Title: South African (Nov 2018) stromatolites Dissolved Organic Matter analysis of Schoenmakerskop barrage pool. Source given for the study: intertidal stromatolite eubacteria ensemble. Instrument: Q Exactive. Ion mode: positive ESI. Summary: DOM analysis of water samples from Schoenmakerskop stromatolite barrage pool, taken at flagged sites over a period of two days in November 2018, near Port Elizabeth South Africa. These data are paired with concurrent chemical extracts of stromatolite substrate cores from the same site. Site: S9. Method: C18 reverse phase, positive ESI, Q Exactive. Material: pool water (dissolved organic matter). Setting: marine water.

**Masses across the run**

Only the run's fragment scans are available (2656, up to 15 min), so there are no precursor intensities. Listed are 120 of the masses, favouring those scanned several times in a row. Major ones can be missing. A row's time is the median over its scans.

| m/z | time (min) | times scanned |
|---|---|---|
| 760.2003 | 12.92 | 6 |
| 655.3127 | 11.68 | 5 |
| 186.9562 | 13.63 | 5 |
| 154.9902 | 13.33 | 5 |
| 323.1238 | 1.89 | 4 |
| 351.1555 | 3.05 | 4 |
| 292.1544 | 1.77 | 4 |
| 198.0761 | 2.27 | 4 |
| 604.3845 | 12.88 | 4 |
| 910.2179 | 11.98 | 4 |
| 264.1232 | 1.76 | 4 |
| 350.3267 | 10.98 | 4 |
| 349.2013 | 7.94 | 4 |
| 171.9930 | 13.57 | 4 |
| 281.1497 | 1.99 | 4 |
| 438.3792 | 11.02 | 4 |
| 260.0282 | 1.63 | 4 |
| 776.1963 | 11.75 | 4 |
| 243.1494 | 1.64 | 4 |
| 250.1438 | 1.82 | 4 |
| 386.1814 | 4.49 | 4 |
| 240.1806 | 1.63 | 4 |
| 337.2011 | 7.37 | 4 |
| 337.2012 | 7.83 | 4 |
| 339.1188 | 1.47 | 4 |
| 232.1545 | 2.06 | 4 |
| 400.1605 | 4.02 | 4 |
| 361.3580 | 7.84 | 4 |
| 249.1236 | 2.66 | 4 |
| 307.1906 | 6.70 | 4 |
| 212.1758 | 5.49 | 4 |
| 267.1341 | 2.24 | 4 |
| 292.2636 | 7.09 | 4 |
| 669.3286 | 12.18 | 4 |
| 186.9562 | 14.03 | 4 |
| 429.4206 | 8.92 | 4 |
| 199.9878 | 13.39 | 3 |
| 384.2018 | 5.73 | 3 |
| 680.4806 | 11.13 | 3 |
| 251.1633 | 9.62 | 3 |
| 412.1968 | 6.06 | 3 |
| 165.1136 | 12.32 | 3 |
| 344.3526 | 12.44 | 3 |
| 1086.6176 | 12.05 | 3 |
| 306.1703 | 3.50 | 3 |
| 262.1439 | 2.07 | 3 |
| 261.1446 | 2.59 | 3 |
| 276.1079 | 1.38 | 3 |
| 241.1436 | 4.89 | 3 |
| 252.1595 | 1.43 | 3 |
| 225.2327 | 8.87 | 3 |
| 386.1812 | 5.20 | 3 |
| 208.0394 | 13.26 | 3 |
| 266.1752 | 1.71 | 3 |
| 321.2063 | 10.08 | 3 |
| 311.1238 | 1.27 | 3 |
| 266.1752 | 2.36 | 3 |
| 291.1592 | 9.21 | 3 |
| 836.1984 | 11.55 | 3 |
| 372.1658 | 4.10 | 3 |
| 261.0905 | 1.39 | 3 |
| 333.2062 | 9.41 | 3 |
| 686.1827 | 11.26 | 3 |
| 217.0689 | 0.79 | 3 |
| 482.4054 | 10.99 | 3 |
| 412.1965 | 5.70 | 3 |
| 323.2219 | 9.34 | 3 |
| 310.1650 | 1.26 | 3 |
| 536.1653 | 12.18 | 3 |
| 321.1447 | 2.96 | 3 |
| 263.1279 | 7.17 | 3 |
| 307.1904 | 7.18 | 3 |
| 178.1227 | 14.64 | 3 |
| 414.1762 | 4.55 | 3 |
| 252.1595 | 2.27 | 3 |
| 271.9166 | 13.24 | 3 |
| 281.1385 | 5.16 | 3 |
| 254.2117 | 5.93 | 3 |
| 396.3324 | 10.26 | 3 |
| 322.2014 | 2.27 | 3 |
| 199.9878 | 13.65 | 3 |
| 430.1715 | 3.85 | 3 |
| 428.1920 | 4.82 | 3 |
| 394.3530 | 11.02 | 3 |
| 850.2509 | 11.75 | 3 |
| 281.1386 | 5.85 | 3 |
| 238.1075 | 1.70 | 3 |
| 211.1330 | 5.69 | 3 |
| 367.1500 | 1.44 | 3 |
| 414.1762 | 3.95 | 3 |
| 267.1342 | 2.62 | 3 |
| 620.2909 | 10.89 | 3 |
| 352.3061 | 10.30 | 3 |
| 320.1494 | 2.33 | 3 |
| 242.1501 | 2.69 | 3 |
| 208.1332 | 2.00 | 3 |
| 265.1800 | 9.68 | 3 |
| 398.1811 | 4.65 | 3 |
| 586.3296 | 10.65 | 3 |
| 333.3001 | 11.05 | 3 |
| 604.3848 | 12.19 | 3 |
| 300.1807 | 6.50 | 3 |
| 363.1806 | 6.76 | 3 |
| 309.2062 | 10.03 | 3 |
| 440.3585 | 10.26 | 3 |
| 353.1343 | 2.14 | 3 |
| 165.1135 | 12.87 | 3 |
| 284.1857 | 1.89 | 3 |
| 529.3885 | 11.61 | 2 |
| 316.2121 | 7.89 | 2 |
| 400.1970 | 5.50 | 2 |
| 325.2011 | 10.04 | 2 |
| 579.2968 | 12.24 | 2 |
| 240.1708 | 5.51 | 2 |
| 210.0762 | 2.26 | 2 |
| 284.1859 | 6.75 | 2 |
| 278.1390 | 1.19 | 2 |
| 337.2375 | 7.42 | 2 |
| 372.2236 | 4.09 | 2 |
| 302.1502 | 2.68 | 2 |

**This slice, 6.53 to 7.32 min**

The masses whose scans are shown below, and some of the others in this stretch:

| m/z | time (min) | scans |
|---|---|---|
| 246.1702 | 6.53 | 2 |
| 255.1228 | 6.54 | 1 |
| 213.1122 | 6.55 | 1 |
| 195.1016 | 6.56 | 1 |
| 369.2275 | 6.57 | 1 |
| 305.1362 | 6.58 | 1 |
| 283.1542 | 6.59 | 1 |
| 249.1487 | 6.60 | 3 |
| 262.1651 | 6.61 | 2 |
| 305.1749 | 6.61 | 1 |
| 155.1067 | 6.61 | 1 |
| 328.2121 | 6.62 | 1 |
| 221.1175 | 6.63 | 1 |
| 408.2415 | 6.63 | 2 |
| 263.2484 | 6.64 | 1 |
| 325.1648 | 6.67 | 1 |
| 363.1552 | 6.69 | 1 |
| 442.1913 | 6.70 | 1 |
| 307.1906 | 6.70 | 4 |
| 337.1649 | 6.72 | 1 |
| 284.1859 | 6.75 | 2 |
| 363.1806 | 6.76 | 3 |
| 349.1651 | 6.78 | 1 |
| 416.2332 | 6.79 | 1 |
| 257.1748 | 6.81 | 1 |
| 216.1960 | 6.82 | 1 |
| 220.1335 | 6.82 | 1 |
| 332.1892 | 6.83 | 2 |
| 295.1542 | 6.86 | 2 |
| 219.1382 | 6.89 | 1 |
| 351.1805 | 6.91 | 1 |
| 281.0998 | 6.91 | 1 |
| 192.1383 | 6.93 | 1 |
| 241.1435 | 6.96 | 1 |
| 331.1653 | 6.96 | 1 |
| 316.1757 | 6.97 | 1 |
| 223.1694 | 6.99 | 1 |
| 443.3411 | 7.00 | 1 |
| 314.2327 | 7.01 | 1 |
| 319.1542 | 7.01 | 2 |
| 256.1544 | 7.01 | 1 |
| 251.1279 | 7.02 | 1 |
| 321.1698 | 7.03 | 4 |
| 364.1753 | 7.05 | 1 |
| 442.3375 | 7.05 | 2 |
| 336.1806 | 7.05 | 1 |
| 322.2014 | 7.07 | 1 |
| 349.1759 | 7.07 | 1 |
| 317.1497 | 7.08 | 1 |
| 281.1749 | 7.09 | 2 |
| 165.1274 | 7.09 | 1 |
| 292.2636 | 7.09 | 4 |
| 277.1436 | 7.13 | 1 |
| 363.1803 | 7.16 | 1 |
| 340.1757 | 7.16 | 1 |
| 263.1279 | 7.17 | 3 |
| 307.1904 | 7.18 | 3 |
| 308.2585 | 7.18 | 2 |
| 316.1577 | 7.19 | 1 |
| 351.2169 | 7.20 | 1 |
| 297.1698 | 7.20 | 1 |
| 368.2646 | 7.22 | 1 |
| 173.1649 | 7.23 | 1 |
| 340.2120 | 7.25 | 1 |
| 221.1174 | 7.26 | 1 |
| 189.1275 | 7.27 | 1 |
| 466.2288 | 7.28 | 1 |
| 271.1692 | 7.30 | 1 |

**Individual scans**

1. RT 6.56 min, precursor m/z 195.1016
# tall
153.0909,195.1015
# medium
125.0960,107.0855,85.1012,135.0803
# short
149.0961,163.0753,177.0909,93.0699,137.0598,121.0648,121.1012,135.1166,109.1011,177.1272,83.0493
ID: Composition C11H15O3+; not identified further.
Assigned peaks: m/z 195.1015 C11H15O3+ precursor; m/z 163.0753 C10H11O2+ (CH4O lost); m/z 153.0909 C9H13O2+ (C2H2O lost); m/z 149.0961 C10H13O+ (CH2O2 lost); m/z 135.0803 C9H11O+ (C2H4O2 lost); m/z 125.0960 C8H13O+ (C3H2O2 lost); m/z 107.0855 C8H11+ (C3H4O3 lost)

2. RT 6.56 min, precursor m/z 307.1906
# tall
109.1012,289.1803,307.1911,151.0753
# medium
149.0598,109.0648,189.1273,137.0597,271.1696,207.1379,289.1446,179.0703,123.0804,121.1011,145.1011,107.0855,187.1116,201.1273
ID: Composition C18H27O4+; not identified further.
Assigned peaks: m/z 307.1911 C18H27O4+ precursor; m/z 289.1803 C18H25O3+ (H2O lost); m/z 271.1696 C18H23O2+ (2 H2O lost); m/z 207.1379 C13H19O2+; m/z 201.1273 C14H17O+; m/z 189.1273 C13H17O+; m/z 187.1116 C13H15O+; m/z 179.0703 C10H11O3+; m/z 151.0753 C9H11O2+; m/z 149.0598 C9H9O2+; m/z 145.1011 C11H13+; m/z 137.0597 C8H9O2+; m/z 123.0804 C8H11O+; m/z 121.1011 C9H13+; m/z 109.1012 C8H13+; m/z 109.0648 C7H9O+; m/z 107.0855 C8H11+

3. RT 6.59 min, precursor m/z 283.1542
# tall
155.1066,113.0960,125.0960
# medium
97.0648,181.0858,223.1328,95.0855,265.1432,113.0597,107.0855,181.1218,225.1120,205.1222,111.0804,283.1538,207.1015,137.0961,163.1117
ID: Composition C15H23O5+; not identified further.
Assigned peaks: m/z 283.1538 C15H23O5+ precursor; m/z 265.1432 C15H21O4+ (H2O lost); m/z 225.1120 C12H17O4+ (C3H6O lost); m/z 223.1328 C13H19O3+ (C2H4O2 lost); m/z 207.1015 C12H15O3+ (C3H8O2 lost); m/z 205.1222 C13H17O2+ (C2H6O3 lost); m/z 181.1218 C11H17O2+; m/z 181.0858 C10H13O3+; m/z 163.1117 C11H15O+; m/z 155.1066 C9H15O2+; m/z 137.0961 C9H13O+; m/z 125.0960 C8H13O+; m/z 113.0960 C7H13O+; m/z 113.0597 C6H9O2+; m/z 111.0804 C7H11O+; m/z 107.0855 C8H11+; m/z 97.0648 C6H9O+; m/z 95.0855 C7H11+

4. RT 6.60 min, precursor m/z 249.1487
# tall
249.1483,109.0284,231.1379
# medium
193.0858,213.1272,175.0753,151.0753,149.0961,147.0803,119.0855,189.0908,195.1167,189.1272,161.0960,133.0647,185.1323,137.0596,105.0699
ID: Ion C15H21O3+, likely [M+H]+ of C15H20O3; structure open.
Assigned peaks: m/z 249.1483 C15H21O3+ precursor; m/z 231.1379 C15H19O2+ (H2O lost); m/z 213.1272 C15H17O+ (2 H2O lost); m/z 195.1167 C15H15+ (3 H2O lost); m/z 193.0858 C11H13O3+ (C4H8 lost); m/z 189.1272 C13H17O+ (C2H4O2 lost); m/z 189.0908 C12H13O2+ (C3H8O lost); m/z 185.1323 C14H17+ (CH2O2 + H2O lost); m/z 175.0753 C11H11O2+ (C4H10O lost); m/z 161.0960 C11H13O+ (C4H8O2 lost); m/z 151.0753 C9H11O2+ (C6H10O lost); m/z 149.0961 C10H13O+; m/z 147.0803 C10H11O+; m/z 137.0596 C8H9O2+; m/z 133.0647 C9H9O+; m/z 119.0855 C9H11+; m/z 109.0284 C6H5O2+; m/z 105.0699 C8H9+

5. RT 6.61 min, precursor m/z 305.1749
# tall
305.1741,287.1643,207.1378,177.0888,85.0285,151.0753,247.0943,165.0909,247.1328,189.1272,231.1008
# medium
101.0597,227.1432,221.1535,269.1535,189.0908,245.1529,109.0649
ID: Composition C18H25O4+; not identified further.
Assigned peaks: m/z 305.1741 C18H25O4+ precursor; m/z 287.1643 C18H23O3+ (H2O lost); m/z 269.1535 C18H21O2+ (2 H2O lost); m/z 247.1328 C15H19O3+ (C3H6O lost); m/z 245.1529 C16H21O2+ (C2H4O2 lost); m/z 231.1008 C14H15O3+ (C4H10O lost); m/z 227.1432 C16H19O+ (C2H6O3 lost); m/z 221.1535 C14H21O2+ (C4H4O2 lost); m/z 207.1378 C13H19O2+ (C5H6O2 lost); m/z 189.1272 C13H17O+; m/z 189.0908 C12H13O2+; m/z 165.0909 C10H13O2+; m/z 151.0753 C9H11O2+; m/z 109.0649 C7H9O+; m/z 101.0597 C5H9O2+; m/z 85.0285 C4H5O2+

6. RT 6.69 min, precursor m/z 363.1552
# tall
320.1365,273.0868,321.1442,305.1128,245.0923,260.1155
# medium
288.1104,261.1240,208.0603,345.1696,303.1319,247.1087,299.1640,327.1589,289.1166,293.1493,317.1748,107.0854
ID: Ion C18H23N2O6+, likely [M+H]+ of C18H22N2O6; structure open.
Assigned peaks: m/z 321.1442 C16H21N2O5+ (C2H2O lost); m/z 320.1365 C16H20N2O5+•; m/z 305.1128 C15H17N2O5+ (C3H6O lost); m/z 293.1493 C15H21N2O4+ (C3H2O2 lost); m/z 288.1104 C15H16N2O4+•; m/z 273.0868 C14H13N2O4+ (C4H10O2 lost); m/z 261.1240 C14H17N2O3+; m/z 260.1155 C14H16N2O3+•; m/z 245.0923 C13H13N2O3+; m/z 208.0603 C10H10NO4+; m/z 107.0854 C8H11+

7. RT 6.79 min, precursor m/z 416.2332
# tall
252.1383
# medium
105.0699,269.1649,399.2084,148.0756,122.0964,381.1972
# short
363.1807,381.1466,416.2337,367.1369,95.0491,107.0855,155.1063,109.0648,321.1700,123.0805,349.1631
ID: Candidate ion formulas, none certain: C26H30N3O2+ 0.84. Top candidate: [M+H]+ of C26H29N3O2. Under C26H30N3O2+: assigned ions: 381.1972 C26H25N2O+, 269.1649 C17H21N2O+, 252.1383 C17H18NO+, 148.0756 C9H10NO+, 122.0964 C8H12N+, 105.0699 C8H9+.

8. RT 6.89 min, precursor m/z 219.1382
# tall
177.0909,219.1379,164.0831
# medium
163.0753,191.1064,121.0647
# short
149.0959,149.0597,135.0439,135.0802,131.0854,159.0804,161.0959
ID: Composition C14H19O2+; not identified further.
Assigned peaks: m/z 219.1379 C14H19O2+ precursor; m/z 191.1064 C12H15O2+ (C2H4 lost); m/z 177.0909 C11H13O2+ (C3H6 lost); m/z 164.0831 C10H12O2+•; m/z 163.0753 C10H11O2+ (C4H8 lost); m/z 149.0959 C10H13O+ (C4H6O lost); m/z 149.0597 C9H9O2+ (C5H10 lost); m/z 135.0439 C8H7O2+ (C6H12 lost); m/z 121.0647 C8H9O+ (C6H10O lost)

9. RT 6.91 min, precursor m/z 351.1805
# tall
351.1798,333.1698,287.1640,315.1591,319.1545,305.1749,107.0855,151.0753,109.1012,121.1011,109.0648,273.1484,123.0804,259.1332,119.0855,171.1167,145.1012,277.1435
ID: Ion C19H27O6+, likely [M+H]+ of C19H26O6; structure open.
Assigned peaks: m/z 351.1798 C19H27O6+ precursor; m/z 333.1698 C19H25O5+ (H2O lost); m/z 319.1545 C18H23O5+ (CH4O lost); m/z 315.1591 C19H23O4+ (2 H2O lost); m/z 305.1749 C18H25O4+ (CH2O2 lost); m/z 287.1640 C18H23O3+ (CH2O2 + H2O lost); m/z 277.1435 C16H21O4+ (C3H6O2 lost); m/z 273.1484 C17H21O3+ (C2H6O3 lost); m/z 259.1332 C16H19O3+ (C3H8O3 lost); m/z 171.1167 C13H15+; m/z 151.0753 C9H11O2+; m/z 145.1012 C11H13+; m/z 123.0804 C8H11O+; m/z 121.1011 C9H13+; m/z 119.0855 C9H11+; m/z 109.1012 C8H13+; m/z 109.0648 C7H9O+; m/z 107.0855 C8H11+

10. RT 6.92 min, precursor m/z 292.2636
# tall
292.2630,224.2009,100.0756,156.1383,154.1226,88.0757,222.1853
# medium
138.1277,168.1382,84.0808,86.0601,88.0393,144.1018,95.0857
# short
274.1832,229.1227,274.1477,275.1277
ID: Composition C19H34NO+; not identified further.
Assigned peaks: m/z 292.2630 C19H34NO+ precursor; m/z 224.2009 C14H26NO+ (C5H8 lost); m/z 222.1853 C14H24NO+ (C5H10 lost); m/z 168.1382 C10H18NO+; m/z 156.1383 C9H18NO+; m/z 154.1226 C9H16NO+; m/z 138.1277 C9H16N+; m/z 100.0756 C5H10NO+; m/z 95.0857 C7H11+; m/z 88.0757 C4H10NO+; m/z 86.0601 C4H8NO+; m/z 84.0808 C5H10N+

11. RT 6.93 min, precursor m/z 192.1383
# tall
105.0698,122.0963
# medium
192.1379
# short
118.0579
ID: Ion C12H18NO+, likely [M+H]+ of C12H17NO; structure open.
Assigned peaks: m/z 192.1379 C12H18NO+ precursor; m/z 122.0963 C8H12N+ (C4H6O lost); m/z 105.0698 C8H9+ (C4H9NO lost)

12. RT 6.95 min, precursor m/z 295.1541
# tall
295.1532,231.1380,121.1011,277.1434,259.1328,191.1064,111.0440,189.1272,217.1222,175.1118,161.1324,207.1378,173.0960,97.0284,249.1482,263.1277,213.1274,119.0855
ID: Ion C16H23O5+, likely [M+H]+ of C16H22O5; structure open.
Assigned peaks: m/z 295.1532 C16H23O5+ precursor; m/z 277.1434 C16H21O4+ (H2O lost); m/z 263.1277 C15H19O4+ (CH4O lost); m/z 259.1328 C16H19O3+ (2 H2O lost); m/z 249.1482 C15H21O3+ (CH2O2 lost); m/z 231.1380 C15H19O2+ (CH2O2 + H2O lost); m/z 217.1222 C14H17O2+ (C2H6O3 lost); m/z 213.1274 C15H17O+; m/z 207.1378 C13H19O2+ (C3H4O3 lost); m/z 191.1064 C12H15O2+; m/z 189.1272 C13H17O+; m/z 175.1118 C12H15O+; m/z 173.0960 C12H13O+; m/z 161.1324 C12H17+; m/z 121.1011 C9H13+; m/z 119.0855 C9H11+; m/z 111.0440 C6H7O2+; m/z 97.0284 C5H5O2+

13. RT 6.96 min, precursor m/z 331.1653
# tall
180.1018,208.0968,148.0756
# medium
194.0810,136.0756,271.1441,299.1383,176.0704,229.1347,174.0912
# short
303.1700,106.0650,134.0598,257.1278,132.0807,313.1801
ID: Composition C18H23N2O4+; not identified further.
Assigned peaks: m/z 303.1700 C17H23N2O3+ (CO lost); m/z 299.1383 C17H19N2O3+ (CH4O lost); m/z 271.1441 C16H19N2O2+ (C2H4O2 lost); m/z 208.0968 C11H14NO3+; m/z 194.0810 C10H12NO3+; m/z 180.1018 C10H14NO2+; m/z 176.0704 C10H10NO2+; m/z 174.0912 C11H12NO+; m/z 148.0756 C9H10NO+; m/z 136.0756 C8H10NO+

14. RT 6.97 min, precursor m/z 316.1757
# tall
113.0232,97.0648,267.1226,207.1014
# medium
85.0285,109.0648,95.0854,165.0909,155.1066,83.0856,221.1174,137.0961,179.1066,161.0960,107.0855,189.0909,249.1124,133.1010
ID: Composition C15H26NO6+; not identified further.
Assigned peaks: m/z 267.1226 C14H19O5+; m/z 249.1124 C14H17O4+; m/z 221.1174 C13H17O3+; m/z 207.1014 C12H15O3+; m/z 189.0909 C12H13O2+; m/z 179.1066 C11H15O2+; m/z 165.0909 C10H13O2+; m/z 161.0960 C11H13O+; m/z 155.1066 C9H15O2+; m/z 137.0961 C9H13O+; m/z 133.1010 C10H13+; m/z 113.0232 C5H5O3+; m/z 109.0648 C7H9O+; m/z 107.0855 C8H11+; m/z 97.0648 C6H9O+; m/z 95.0854 C7H11+; m/z 85.0285 C4H5O2+; m/z 83.0856 C6H11+

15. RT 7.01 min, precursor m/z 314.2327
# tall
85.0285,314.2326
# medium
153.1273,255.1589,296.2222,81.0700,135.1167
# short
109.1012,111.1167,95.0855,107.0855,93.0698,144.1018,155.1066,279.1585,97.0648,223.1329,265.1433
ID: acylcarnitine; CAR 10:1; C17H31NO4; [M+H]+. The chain is known only by its carbons and double bonds.
Assigned peaks: m/z 314.2326 C17H32NO4+ precursor; m/z 296.2222 C17H30NO3+ (H2O lost); m/z 255.1589 C14H23O4+ (C3H9N lost); m/z 153.1273 C10H17O+; m/z 135.1167 C10H15+; m/z 111.1167 C8H15+; m/z 109.1012 C8H13+; m/z 85.0285 C4H5O2+; m/z 81.0700 C6H9+

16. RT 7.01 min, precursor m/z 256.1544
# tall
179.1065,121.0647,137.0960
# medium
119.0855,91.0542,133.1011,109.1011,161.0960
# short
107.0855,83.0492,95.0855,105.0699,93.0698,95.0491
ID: Composition C13H22NO4+; not identified further.
Assigned peaks: m/z 179.1065 C11H15O2+ (C2H7NO2 lost); m/z 161.0960 C11H13O+; m/z 137.0960 C9H13O+; m/z 133.1011 C10H13+; m/z 121.0647 C8H9O+; m/z 119.0855 C9H11+; m/z 109.1011 C8H13+; m/z 107.0855 C8H11+; m/z 95.0855 C7H11+; m/z 91.0542 C7H7+; m/z 83.0492 C5H7O+

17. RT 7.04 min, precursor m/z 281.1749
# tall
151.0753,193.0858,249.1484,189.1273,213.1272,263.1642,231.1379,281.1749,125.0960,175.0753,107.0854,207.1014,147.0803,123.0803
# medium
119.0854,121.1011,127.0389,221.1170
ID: Ion C16H25O4+, likely [M+H]+ of C16H24O4; structure open.
Assigned peaks: m/z 281.1749 C16H25O4+ precursor; m/z 263.1642 C16H23O3+ (H2O lost); m/z 249.1484 C15H21O3+ (CH4O lost); m/z 231.1379 C15H19O2+; m/z 221.1170 C13H17O3+ (C3H8O lost); m/z 213.1272 C15H17O+; m/z 207.1014 C12H15O3+ (C4H10O lost); m/z 193.0858 C11H13O3+ (C5H12O lost); m/z 189.1273 C13H17O+ (C3H8O3 lost); m/z 151.0753 C9H11O2+; m/z 147.0803 C10H11O+; m/z 127.0389 C6H7O3+; m/z 125.0960 C8H13O+; m/z 123.0803 C8H11O+; m/z 121.1011 C9H13+; m/z 119.0854 C9H11+; m/z 107.0854 C8H11+

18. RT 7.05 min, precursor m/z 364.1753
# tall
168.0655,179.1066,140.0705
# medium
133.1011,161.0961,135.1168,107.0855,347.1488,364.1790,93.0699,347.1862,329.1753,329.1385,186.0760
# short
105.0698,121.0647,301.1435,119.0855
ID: Composition C19H26NO6+; not identified further.
Assigned peaks: m/z 364.1790 C19H26NO6+ precursor; m/z 347.1488 C19H23O6+ (NH3 lost); m/z 329.1385 C19H21O5+ (H2O + NH3 lost); m/z 186.0760 C8H12NO4+; m/z 179.1066 C11H15O2+; m/z 168.0655 C8H10NO3+; m/z 161.0961 C11H13O+; m/z 135.1168 C10H15+; m/z 133.1011 C10H13+; m/z 107.0855 C8H11+; m/z 93.0699 C7H9+

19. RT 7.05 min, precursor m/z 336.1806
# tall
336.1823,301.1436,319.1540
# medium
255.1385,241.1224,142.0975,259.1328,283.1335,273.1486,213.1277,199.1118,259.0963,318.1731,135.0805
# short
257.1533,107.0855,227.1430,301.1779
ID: Ion C18H26NO5+, likely [M+NH4]+ of C18H22O5; structure open.
Assigned peaks: m/z 336.1823 C18H26NO5+ precursor; m/z 319.1540 C18H23O5+ (NH3 lost); m/z 301.1436 C18H21O4+ (H2O + NH3 lost); m/z 283.1335 C18H19O3+ (2 H2O + NH3 lost); m/z 273.1486 C17H21O3+ (CH5NO2 lost); m/z 259.1328 C16H19O3+ (C2H7NO2 lost); m/z 259.0963 C15H15O4+; m/z 257.1533 C17H21O2+ (CH5NO3 lost); m/z 255.1385 C17H19O2+; m/z 241.1224 C16H17O2+; m/z 227.1430 C16H19O+; m/z 213.1277 C15H17O+; m/z 199.1118 C14H15O+; m/z 135.0805 C9H11O+; m/z 107.0855 C8H11+

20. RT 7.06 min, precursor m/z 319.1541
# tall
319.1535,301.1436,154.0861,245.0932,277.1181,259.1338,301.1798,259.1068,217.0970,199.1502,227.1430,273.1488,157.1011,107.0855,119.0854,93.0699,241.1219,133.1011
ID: Appears at about the same time as scan 19, and the two masses fit one molecule, C18H22O5, as [M+NH4]+ there and [M+H]+ here. So this ion is probably C18H23O5+.
Assigned peaks: m/z 319.1535 C18H23O5+ precursor; m/z 301.1436 C18H21O4+ (H2O lost); m/z 273.1488 C17H21O3+ (CH2O2 lost); m/z 259.1338 C16H19O3+ (C2H4O2 lost); m/z 241.1219 C16H17O2+ (C2H6O3 lost); m/z 227.1430 C16H19O+ (C2H4O4 lost); m/z 157.1011 C12H13+; m/z 133.1011 C10H13+; m/z 119.0854 C9H11+; m/z 107.0855 C8H11+; m/z 93.0699 C7H9+

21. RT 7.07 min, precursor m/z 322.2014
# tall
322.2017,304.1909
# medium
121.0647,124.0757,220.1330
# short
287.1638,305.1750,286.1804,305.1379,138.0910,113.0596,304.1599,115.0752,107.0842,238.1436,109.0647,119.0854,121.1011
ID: Composition C18H28NO4+; not identified further.
Assigned peaks: m/z 322.2017 C18H28NO4+ precursor; m/z 305.1750 C18H25O4+ (NH3 lost); m/z 304.1909 C18H26NO3+ (H2O lost); m/z 287.1638 C18H23O3+ (H2O + NH3 lost); m/z 286.1804 C18H24NO2+ (2 H2O lost); m/z 238.1436 C13H20NO3+ (C5H8O lost); m/z 220.1330 C13H18NO2+; m/z 138.0910 C8H12NO+; m/z 124.0757 C7H10NO+; m/z 121.1011 C9H13+; m/z 121.0647 C8H9O+; m/z 119.0854 C9H11+; m/z 115.0752 C6H11O2+; m/z 113.0596 C6H9O2+; m/z 109.0647 C7H9O+

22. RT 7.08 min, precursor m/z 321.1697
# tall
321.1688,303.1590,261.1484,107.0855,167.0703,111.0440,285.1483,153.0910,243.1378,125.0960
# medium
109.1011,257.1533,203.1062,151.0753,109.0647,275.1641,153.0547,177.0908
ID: Composition C18H25O5+; not identified further.
Assigned peaks: m/z 321.1688 C18H25O5+ precursor; m/z 303.1590 C18H23O4+ (H2O lost); m/z 285.1483 C18H21O3+ (2 H2O lost); m/z 275.1641 C17H23O3+ (CH2O2 lost); m/z 261.1484 C16H21O3+ (C2H4O2 lost); m/z 257.1533 C17H21O2+ (CH2O2 + H2O lost); m/z 243.1378 C16H19O2+ (C2H6O3 lost); m/z 203.1062 C13H15O2+; m/z 177.0908 C11H13O2+; m/z 167.0703 C9H11O3+; m/z 153.0910 C9H13O2+; m/z 153.0547 C8H9O3+; m/z 151.0753 C9H11O2+; m/z 125.0960 C8H13O+; m/z 111.0440 C6H7O2+; m/z 109.1011 C8H13+; m/z 109.0647 C7H9O+; m/z 107.0855 C8H11+

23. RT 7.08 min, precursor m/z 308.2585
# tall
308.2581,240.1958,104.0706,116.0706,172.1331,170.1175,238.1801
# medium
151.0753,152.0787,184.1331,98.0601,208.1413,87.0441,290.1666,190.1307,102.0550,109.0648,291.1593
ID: Composition C19H34NO2+; not identified further.
Assigned peaks: m/z 308.2581 C19H34NO2+ precursor; m/z 240.1958 C14H26NO2+ (C5H8 lost); m/z 238.1801 C14H24NO2+ (C5H10 lost); m/z 184.1331 C10H18NO2+; m/z 172.1331 C9H18NO2+; m/z 170.1175 C9H16NO2+; m/z 151.0753 C9H11O2+; m/z 116.0706 C5H10NO2+; m/z 109.0648 C7H9O+; m/z 104.0706 C4H10NO2+; m/z 102.0550 C4H8NO2+; m/z 98.0601 C5H8NO+; m/z 87.0441 C4H7O2+

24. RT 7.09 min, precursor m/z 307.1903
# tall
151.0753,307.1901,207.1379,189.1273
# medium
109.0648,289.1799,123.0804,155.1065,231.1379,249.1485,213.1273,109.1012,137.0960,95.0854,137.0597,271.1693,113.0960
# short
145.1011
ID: Composition C18H27O4+; not identified further.
Assigned peaks: m/z 307.1901 C18H27O4+ precursor; m/z 289.1799 C18H25O3+ (H2O lost); m/z 271.1693 C18H23O2+ (2 H2O lost); m/z 249.1485 C15H21O3+ (C3H6O lost); m/z 231.1379 C15H19O2+ (C3H8O2 lost); m/z 213.1273 C15H17O+; m/z 207.1379 C13H19O2+; m/z 189.1273 C13H17O+; m/z 155.1065 C9H15O2+; m/z 151.0753 C9H11O2+; m/z 145.1011 C11H13+; m/z 137.0960 C9H13O+; m/z 137.0597 C8H9O2+; m/z 123.0804 C8H11O+; m/z 113.0960 C7H13O+; m/z 109.1012 C8H13+; m/z 109.0648 C7H9O+; m/z 95.0854 C7H11+

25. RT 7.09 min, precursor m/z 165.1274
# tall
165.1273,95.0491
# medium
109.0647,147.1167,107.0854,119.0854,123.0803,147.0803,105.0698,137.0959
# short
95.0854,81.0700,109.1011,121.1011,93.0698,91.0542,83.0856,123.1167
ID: Composition C11H17O+; not identified further.
Assigned peaks: m/z 165.1273 C11H17O+ precursor; m/z 147.1167 C11H15+ (H2O lost); m/z 137.0959 C9H13O+ (C2H4 lost); m/z 123.0803 C8H11O+ (C3H6 lost); m/z 121.1011 C9H13+ (C2H4O lost); m/z 119.0854 C9H11+ (C2H6O lost); m/z 109.1011 C8H13+ (C3H4O lost); m/z 109.0647 C7H9O+ (C4H8 lost); m/z 107.0854 C8H11+ (C3H6O lost); m/z 105.0698 C8H9+ (C3H8O lost); m/z 95.0854 C7H11+ (C4H6O lost); m/z 95.0491 C6H7O+ (C5H10 lost); m/z 81.0700 C6H9+ (C5H8O lost)

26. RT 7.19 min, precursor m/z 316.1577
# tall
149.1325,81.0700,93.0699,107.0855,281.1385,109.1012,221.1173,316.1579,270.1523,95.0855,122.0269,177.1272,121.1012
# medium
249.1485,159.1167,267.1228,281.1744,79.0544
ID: Composition C15H26NO4S+; not identified further.
Assigned peaks: m/z 316.1579 C15H26NO4S+ precursor; m/z 270.1523 C14H24NO2S+ (CH2O2 lost); m/z 249.1485 C15H21O3+; m/z 221.1173 C13H17O3+; m/z 177.1272 C12H17O+; m/z 159.1167 C12H15+; m/z 149.1325 C11H17+; m/z 122.0269 C3H8NO2S+; m/z 121.1012 C9H13+; m/z 109.1012 C8H13+; m/z 107.0855 C8H11+; m/z 95.0855 C7H11+; m/z 93.0699 C7H9+; m/z 81.0700 C6H9+; m/z 79.0544 C6H7+

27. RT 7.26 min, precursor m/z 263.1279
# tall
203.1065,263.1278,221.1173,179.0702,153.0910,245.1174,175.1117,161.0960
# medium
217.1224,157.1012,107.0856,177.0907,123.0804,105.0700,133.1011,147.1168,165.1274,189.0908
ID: Composition C15H19O4+; not identified further.
Assigned peaks: m/z 263.1278 C15H19O4+ precursor; m/z 245.1174 C15H17O3+ (H2O lost); m/z 221.1173 C13H17O3+ (C2H2O lost); m/z 217.1224 C14H17O2+ (CH2O2 lost); m/z 203.1065 C13H15O2+ (C2H4O2 lost); m/z 189.0908 C12H13O2+ (C3H6O2 lost); m/z 179.0702 C10H11O3+ (C5H8O lost); m/z 177.0907 C11H13O2+ (C4H6O2 lost); m/z 175.1117 C12H15O+ (C3H4O3 lost); m/z 165.1274 C11H17O+ (C4H2O3 lost); m/z 161.0960 C11H13O+; m/z 157.1012 C12H13+; m/z 153.0910 C9H13O2+; m/z 147.1168 C11H15+; m/z 133.1011 C10H13+; m/z 123.0804 C8H11O+; m/z 107.0856 C8H11+; m/z 105.0700 C8H9+

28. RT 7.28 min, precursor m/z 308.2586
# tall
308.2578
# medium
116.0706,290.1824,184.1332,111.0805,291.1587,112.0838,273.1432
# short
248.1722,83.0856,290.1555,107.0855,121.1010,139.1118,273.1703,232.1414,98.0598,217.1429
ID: Composition C19H34NO2+; not identified further.
Assigned peaks: m/z 308.2578 C19H34NO2+ precursor; m/z 184.1332 C10H18NO2+; m/z 139.1118 C9H15O+; m/z 121.1010 C9H13+; m/z 116.0706 C5H10NO2+; m/z 111.0805 C7H11O+; m/z 107.0855 C8H11+; m/z 98.0598 C5H8NO+; m/z 83.0856 C6H11+
Structure candidates for C19H30O2 [M+NH4]+, most likely first: 4-Androstenediol, CC12CCC(O)C=C1CCC1C2CCC2(C)C(O)CCC12 0.06; CC1(C)CCCC2(C)C3CC=C(C=O)CC(O)C3CCC12 0.04; none of these 0.90

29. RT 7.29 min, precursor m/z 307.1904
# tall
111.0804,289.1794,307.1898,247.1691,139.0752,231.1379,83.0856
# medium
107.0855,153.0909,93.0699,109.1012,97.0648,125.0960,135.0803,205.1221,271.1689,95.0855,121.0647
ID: Composition C18H27O4+; not identified further.
Assigned peaks: m/z 307.1898 C18H27O4+ precursor; m/z 289.1794 C18H25O3+ (H2O lost); m/z 271.1689 C18H23O2+ (2 H2O lost); m/z 247.1691 C16H23O2+ (C2H4O2 lost); m/z 231.1379 C15H19O2+ (C3H8O2 lost); m/z 205.1221 C13H17O2+; m/z 153.0909 C9H13O2+; m/z 139.0752 C8H11O2+; m/z 135.0803 C9H11O+; m/z 125.0960 C8H13O+; m/z 121.0647 C8H9O+; m/z 111.0804 C7H11O+; m/z 109.1012 C8H13+; m/z 107.0855 C8H11+; m/z 97.0648 C6H9O+; m/z 95.0855 C7H11+; m/z 93.0699 C7H9+; m/z 83.0856 C6H11+

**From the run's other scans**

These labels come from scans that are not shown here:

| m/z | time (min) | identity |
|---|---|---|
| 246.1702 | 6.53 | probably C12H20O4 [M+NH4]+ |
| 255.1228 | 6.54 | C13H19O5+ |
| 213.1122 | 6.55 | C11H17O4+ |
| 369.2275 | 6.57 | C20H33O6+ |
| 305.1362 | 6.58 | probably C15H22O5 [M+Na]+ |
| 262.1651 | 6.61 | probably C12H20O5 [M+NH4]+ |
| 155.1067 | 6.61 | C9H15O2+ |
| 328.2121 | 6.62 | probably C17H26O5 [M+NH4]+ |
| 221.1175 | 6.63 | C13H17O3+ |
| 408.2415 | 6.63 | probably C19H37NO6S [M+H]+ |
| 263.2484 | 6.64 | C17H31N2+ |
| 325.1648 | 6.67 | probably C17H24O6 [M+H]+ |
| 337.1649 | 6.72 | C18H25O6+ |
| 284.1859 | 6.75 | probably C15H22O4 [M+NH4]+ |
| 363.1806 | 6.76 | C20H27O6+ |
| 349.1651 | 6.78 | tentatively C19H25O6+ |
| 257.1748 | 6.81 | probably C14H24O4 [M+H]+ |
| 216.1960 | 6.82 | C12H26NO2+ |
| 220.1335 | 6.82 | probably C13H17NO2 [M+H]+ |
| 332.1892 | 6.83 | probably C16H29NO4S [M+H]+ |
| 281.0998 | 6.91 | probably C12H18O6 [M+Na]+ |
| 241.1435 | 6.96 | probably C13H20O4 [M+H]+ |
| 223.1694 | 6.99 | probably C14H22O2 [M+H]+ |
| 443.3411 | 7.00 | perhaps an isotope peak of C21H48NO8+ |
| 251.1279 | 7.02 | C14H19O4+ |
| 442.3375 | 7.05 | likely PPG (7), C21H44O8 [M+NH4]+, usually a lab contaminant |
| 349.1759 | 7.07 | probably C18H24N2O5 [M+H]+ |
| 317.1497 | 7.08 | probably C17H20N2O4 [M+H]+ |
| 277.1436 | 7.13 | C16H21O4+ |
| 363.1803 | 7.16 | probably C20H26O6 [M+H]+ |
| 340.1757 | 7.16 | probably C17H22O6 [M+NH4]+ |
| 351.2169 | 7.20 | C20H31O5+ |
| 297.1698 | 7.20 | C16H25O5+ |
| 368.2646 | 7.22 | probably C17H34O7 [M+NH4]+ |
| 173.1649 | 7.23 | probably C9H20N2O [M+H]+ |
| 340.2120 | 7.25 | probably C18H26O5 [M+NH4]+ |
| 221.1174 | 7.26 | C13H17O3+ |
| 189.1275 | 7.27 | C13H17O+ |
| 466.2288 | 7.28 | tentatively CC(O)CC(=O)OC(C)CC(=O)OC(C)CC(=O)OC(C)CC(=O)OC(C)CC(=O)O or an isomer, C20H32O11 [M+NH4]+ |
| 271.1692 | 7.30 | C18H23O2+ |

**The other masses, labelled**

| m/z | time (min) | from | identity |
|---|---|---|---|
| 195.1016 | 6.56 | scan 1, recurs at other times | C11H15O3+ (perhaps background, or a peak's tail) |
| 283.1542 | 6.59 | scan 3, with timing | probably [M+H]+ of the molecule that gives 305.1362 (C15H22O5) |
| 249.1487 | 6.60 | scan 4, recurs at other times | probably C15H20O3 [M+H]+ (perhaps background, or a peak's tail) |
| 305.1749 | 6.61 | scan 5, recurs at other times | C18H25O4+ (perhaps background, or a peak's tail) |
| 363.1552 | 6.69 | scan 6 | probably C18H22N2O6 [M+H]+ |
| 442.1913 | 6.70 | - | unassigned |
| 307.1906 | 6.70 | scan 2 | C18H27O4+ |
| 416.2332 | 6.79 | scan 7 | unassigned |
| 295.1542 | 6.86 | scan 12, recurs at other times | probably C16H22O5 [M+H]+ (perhaps background, or a peak's tail) |
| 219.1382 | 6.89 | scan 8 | C14H19O2+ |
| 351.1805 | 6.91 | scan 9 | probably C19H26O6 [M+H]+ |
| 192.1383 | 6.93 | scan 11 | probably C12H17NO [M+H]+ |
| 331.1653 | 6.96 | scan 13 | C18H23N2O4+ |
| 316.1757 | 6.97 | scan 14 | C15H26NO6+ |
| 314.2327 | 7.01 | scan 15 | CAR 10:1, C17H31NO4 [M+H]+ |
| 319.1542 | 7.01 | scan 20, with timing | probably [M+H]+ of the molecule that gives 336.1806 (C18H22O5) |
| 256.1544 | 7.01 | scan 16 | C13H22NO4+ |
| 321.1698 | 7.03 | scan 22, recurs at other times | C18H25O5+ (perhaps background, or a peak's tail) |
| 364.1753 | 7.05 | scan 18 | C19H26NO6+ |
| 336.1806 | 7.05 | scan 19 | probably C18H22O5 [M+NH4]+ |
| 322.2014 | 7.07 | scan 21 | C18H28NO4+ |
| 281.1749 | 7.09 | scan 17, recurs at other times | probably C16H24O4 [M+H]+ (perhaps background, or a peak's tail) |
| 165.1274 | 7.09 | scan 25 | C11H17O+ |
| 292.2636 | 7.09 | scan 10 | C19H34NO+ |
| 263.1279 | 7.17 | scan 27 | C15H19O4+ |
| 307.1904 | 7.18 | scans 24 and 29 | C18H27O4+ |
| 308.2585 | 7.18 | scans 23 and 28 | C19H34NO2+ |
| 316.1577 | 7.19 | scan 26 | C15H26NO4S+ |

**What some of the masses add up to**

- At 6.58 min, 2 masses probably come from one molecule, C15H22O5: 305.1362 [M+Na]+ and 283.1542 [M+H]+.
- At 7.05 min, 2 masses probably come from one molecule, C18H22O5: 336.1806 [M+NH4]+ and 319.1542 [M+H]+.